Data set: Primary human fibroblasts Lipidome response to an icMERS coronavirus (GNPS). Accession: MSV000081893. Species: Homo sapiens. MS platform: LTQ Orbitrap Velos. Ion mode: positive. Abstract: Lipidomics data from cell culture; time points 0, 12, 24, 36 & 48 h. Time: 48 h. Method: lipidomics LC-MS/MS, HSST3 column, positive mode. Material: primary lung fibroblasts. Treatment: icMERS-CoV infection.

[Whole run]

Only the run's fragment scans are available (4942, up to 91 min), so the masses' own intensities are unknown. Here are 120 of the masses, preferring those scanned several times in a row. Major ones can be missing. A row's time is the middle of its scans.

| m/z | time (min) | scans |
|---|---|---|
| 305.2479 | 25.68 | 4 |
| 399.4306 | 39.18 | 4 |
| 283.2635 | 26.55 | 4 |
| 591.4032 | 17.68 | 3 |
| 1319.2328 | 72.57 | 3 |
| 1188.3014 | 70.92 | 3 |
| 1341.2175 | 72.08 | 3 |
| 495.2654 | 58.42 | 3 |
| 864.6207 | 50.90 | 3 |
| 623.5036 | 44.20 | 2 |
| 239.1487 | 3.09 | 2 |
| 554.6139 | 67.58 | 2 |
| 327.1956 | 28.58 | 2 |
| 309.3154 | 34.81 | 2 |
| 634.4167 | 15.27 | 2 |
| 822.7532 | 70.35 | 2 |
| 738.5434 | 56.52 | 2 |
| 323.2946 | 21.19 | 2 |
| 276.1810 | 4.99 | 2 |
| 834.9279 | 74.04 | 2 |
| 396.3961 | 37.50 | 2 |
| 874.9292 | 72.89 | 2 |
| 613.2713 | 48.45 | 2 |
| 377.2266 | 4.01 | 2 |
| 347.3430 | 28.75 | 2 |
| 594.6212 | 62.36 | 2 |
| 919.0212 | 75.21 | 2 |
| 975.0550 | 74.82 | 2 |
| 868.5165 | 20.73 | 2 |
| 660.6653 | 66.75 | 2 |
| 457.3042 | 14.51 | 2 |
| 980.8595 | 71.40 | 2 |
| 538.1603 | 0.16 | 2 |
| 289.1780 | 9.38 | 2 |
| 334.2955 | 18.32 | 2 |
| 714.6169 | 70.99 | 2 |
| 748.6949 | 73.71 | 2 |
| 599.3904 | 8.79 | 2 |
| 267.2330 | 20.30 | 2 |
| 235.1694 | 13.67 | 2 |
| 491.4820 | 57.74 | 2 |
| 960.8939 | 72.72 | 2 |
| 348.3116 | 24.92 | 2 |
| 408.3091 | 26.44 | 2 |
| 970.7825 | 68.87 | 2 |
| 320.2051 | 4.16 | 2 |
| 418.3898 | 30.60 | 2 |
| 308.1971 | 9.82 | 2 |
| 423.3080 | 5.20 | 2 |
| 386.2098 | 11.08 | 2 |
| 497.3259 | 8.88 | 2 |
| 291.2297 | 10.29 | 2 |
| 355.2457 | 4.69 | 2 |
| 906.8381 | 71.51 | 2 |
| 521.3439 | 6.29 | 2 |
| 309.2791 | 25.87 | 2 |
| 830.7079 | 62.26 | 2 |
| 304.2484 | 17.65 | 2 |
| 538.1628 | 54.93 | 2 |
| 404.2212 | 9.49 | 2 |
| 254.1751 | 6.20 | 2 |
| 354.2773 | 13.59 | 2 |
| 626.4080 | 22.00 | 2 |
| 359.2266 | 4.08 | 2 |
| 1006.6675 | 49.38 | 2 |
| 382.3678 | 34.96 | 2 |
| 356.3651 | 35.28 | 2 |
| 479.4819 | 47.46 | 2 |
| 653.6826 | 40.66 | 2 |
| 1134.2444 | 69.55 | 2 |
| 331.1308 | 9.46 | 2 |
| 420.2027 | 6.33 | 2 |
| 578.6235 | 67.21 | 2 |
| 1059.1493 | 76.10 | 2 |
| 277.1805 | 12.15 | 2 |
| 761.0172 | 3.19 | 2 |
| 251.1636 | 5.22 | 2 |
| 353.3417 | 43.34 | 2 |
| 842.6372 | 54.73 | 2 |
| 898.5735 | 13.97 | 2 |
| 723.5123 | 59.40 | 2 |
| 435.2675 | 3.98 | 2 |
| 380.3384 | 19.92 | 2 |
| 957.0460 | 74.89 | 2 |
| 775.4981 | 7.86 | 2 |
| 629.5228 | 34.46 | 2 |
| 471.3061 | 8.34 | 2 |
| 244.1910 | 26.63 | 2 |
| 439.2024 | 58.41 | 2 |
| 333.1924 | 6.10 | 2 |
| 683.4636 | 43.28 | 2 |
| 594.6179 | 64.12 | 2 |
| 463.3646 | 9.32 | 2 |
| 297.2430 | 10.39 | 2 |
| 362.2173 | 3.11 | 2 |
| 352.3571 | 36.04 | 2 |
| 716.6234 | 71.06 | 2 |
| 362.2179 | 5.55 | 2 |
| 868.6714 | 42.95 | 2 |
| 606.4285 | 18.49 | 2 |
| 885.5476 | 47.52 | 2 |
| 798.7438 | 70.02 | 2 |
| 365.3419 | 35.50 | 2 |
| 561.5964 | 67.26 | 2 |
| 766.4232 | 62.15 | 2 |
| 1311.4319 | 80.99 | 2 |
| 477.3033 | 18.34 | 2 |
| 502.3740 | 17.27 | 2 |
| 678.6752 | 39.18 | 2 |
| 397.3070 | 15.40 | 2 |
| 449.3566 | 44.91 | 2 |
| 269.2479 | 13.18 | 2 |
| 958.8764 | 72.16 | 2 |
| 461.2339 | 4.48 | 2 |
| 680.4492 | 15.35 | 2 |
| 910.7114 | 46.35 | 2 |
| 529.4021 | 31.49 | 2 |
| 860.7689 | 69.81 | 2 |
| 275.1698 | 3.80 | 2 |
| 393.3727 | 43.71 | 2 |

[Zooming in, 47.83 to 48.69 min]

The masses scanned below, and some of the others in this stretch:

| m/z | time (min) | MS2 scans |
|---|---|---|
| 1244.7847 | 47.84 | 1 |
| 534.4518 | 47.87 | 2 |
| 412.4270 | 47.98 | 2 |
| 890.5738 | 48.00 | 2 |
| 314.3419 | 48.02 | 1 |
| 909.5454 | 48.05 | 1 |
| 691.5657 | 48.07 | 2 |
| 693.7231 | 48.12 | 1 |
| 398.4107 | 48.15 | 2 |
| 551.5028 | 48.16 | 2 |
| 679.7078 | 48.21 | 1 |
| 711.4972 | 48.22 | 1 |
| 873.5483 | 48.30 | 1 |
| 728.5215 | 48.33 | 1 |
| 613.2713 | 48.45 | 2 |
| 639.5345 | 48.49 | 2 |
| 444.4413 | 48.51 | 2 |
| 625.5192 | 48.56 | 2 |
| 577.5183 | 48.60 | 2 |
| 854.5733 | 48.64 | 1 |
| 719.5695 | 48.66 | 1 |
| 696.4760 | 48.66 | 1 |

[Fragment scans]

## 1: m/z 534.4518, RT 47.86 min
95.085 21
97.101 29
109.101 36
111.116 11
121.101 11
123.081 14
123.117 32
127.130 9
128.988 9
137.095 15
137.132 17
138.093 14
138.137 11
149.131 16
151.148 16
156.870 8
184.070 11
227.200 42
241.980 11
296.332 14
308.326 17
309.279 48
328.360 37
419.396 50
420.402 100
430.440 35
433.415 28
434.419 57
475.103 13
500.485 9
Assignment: Best ion formula, uncertain: C33H60NO4+.
Fragment ions:
95.085 = C7H11+
97.101 = C7H13+
109.101 = C8H13+
111.116 = C8H15+
121.101 = C9H13+
123.081 = C8H11O+
123.117 = C9H15+
137.095 = C9H13O+
137.132 = C10H17+
149.131 = C11H17+
151.148 = C11H19+
227.200 = C14H27O2+
296.332 = C20H42N+
309.279 = C20H37O2+
430.440 = C30H56N+ loss of C3H4O4

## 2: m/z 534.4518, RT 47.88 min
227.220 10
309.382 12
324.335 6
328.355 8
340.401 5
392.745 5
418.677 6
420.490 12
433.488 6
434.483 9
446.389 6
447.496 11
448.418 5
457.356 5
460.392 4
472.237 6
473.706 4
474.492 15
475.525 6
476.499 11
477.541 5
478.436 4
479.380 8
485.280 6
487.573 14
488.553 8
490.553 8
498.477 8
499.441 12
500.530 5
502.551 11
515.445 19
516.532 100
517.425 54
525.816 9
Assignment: Best ion formula, uncertain: C33H60NO4+.

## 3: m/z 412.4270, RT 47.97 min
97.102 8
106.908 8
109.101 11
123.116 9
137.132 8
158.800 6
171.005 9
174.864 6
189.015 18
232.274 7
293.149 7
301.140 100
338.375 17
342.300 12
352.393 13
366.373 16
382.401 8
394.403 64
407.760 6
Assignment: Small ions: 137.132 C10H17+, 109.101 C8H13+, 97.102 C7H13+.

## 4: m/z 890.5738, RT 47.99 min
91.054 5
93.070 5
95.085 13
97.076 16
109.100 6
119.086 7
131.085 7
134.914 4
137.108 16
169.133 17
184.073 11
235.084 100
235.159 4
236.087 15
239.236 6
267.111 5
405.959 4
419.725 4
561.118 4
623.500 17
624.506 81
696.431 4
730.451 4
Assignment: Small ions: 137.108 C8H13N2+, 131.085 C10H11+, 119.086 C9H11+, 109.100 C8H13+, 97.076 C5H9N2+, 95.085 C7H11+, 93.070 C7H9+, 91.054 C7H7+.

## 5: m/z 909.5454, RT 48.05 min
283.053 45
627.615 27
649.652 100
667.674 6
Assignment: Best ion formula, uncertain: C47H83NaO13P+. A better scan would help confirm this. Much of the strong signal is not assigned to this ion.

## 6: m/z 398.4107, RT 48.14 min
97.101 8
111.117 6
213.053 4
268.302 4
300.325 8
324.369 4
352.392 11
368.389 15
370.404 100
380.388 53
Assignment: Small ions: 111.117 C8H15+, 97.101 C7H13+.

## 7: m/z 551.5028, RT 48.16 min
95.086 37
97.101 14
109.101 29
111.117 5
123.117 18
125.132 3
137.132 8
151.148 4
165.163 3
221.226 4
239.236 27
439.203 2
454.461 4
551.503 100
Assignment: The ion is C35H67O4+. Class: Glycerolipids.
Fragment ions:
95.086 = C7H11+
97.101 = C7H13+
109.101 = C8H13+
111.117 = C8H15+
123.117 = C9H15+
125.132 = C9H17+
137.132 = C10H17+
151.148 = C11H19+
165.163 = C12H21+
221.226 = C16H29+
239.236 = C16H31O+
551.503 = precursor

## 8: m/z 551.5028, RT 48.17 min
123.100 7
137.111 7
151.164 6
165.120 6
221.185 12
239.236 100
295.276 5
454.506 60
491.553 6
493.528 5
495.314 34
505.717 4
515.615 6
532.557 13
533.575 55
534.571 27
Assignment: Best ion formula, uncertain: C35H67O4+.

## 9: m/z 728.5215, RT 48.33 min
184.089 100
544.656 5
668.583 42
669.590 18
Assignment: A weak lead: PC 32:3, C40H74NO8P, [M+H]+.

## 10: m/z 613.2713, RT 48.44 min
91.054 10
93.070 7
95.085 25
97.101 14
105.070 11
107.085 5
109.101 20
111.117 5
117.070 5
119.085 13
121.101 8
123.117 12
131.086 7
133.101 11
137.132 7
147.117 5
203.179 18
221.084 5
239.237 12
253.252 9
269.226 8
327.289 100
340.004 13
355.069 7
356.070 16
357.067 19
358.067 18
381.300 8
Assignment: Small ions: 147.117 C11H15+, 137.132 C10H17+, 133.101 C10H13+, 131.086 C10H11+, 123.117 C9H15+, 121.101 C9H13+, 119.085 C9H11+, 117.070 C9H9+, 109.101 C8H13+, 105.070 C8H9+, 97.101 C7H13+, 95.085 C7H11+, 93.070 C7H9+, 91.054 C7H7+.

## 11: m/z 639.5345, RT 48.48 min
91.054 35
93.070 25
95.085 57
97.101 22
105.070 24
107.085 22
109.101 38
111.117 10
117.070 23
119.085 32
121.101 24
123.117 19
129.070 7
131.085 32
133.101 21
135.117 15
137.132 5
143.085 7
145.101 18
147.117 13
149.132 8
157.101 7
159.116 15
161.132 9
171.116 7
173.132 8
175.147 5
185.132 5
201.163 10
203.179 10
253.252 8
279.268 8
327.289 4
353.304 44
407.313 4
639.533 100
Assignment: Best ion formula, uncertain: C42H71O4+.
Fragment ions:
91.054 = C7H7+
93.070 = C7H9+
95.085 = C7H11+
97.101 = C7H13+
105.070 = C8H9+
107.085 = C8H11+
109.101 = C8H13+
111.117 = C8H15+
117.070 = C9H9+
119.085 = C9H11+
121.101 = C9H13+
123.117 = C9H15+
129.070 = C10H9+
131.085 = C10H11+
133.101 = C10H13+
135.117 = C10H15+
137.132 = C10H17+
143.085 = C11H11+
145.101 = C11H13+
147.117 = C11H15+
149.132 = C11H17+
157.101 = C12H13+
159.116 = C12H15+
161.132 = C12H17+
171.116 = C13H15+
173.132 = C13H17+
175.147 = C13H19+
185.132 = C14H17+
201.163 = C15H21+
203.179 = C15H23+
253.252 = C17H33O+
279.268 = C19H35O+
327.289 = C20H39O3+
353.304 = C22H41O3+
407.313 = C25H43O4+
639.533 = precursor

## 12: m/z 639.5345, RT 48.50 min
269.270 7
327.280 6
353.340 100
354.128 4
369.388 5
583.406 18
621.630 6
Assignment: Best ion formula, uncertain: C42H71O4+.
Fragment ions:
353.340 = C23H45O2+

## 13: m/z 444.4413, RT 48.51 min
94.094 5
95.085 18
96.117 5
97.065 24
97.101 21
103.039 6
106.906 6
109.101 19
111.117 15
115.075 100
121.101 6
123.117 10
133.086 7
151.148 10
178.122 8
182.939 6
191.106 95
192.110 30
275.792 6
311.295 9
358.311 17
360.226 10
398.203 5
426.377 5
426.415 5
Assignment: Small ions: 151.148 C11H19+, 123.117 C9H15+, 121.101 C9H13+, 111.117 C8H15+, 109.101 C8H13+, 103.039 C4H7O3+, 97.101 C7H13+, 95.085 C7H11+.

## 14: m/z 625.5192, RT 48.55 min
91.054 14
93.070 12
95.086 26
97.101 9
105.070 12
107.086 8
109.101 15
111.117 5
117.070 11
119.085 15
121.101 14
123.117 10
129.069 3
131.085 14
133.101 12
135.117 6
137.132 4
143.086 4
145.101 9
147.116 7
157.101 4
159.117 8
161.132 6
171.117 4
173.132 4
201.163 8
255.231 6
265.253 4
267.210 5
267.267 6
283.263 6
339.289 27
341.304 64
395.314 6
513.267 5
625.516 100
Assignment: Best ion formula, uncertain: C41H69O4+. Class: Glycerolipids.
Fragment ions:
91.054 = C7H7+
93.070 = C7H9+
95.086 = C7H11+
97.101 = C7H13+
105.070 = C8H9+
107.086 = C8H11+
109.101 = C8H13+
111.117 = C8H15+
117.070 = C9H9+
119.085 = C9H11+
121.101 = C9H13+
123.117 = C9H15+
129.069 = C10H9+
131.085 = C10H11+
133.101 = C10H13+
135.117 = C10H15+
137.132 = C10H17+
143.086 = C11H11+
145.101 = C11H13+
147.116 = C11H15+
157.101 = C12H13+
159.117 = C12H15+
161.132 = C12H17+
171.117 = C13H15+
173.132 = C13H17+
201.163 = C15H21+
255.231 = C16H31O2+
265.253 = C18H33O+
267.210 = C20H27+
267.267 = C18H35O+
283.263 = C18H35O2+
339.289 = C21H39O3+
341.304 = C21H41O3+
395.314 = C24H43O4+
625.516 = precursor

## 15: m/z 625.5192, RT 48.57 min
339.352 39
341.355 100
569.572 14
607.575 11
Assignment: Best ion formula, uncertain: C41H69O4+. A better scan would help confirm this. Much of the strong signal is not assigned to this ion.

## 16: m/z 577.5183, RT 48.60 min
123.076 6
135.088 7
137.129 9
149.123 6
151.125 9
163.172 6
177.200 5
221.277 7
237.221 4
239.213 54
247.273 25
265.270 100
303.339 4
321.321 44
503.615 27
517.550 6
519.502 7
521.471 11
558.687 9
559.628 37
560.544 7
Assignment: The ion is C37H69O4+. A better scan would help confirm this.

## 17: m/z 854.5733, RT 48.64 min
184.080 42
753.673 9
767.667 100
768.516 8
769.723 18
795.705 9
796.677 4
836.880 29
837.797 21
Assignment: Best ion formula, uncertain: C50H81NO8P+. A better scan would help confirm this. Much of the strong signal is not assigned to this ion.

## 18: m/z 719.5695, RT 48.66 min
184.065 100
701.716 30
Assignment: Ion C39H80N2O7P+, likely [M+H]+ of C39H79N2O7P; structure open. A better scan would help confirm this.

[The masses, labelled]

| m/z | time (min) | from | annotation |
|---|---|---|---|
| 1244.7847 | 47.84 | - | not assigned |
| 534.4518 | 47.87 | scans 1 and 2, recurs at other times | tentatively C33H60NO4+ (perhaps background, or a peak's tail) |
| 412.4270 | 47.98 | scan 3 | not assigned |
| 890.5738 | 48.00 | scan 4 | not assigned |
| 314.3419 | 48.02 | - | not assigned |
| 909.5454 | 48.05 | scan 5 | tentatively C47H83NaO13P+ (the spectrum may be mixed) |
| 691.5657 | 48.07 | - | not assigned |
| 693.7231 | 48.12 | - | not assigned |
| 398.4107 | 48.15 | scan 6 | not assigned |
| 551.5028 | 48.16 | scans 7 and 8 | C35H67O4+ |
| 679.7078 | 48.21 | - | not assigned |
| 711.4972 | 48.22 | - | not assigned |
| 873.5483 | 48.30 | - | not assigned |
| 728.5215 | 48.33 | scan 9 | tentatively PC 32:3, C40H74NO8P [M+H]+ |
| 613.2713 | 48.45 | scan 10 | not assigned |
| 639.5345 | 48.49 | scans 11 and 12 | tentatively C42H71O4+ |
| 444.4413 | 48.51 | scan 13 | not assigned |
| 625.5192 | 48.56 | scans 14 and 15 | tentatively C41H69O4+ |
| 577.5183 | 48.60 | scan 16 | probably C37H69O4+ |
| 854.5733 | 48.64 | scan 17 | tentatively C50H81NO8P+ (the spectrum may be mixed) |
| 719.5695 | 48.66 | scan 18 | probably C39H79N2O7P [M+H]+ |
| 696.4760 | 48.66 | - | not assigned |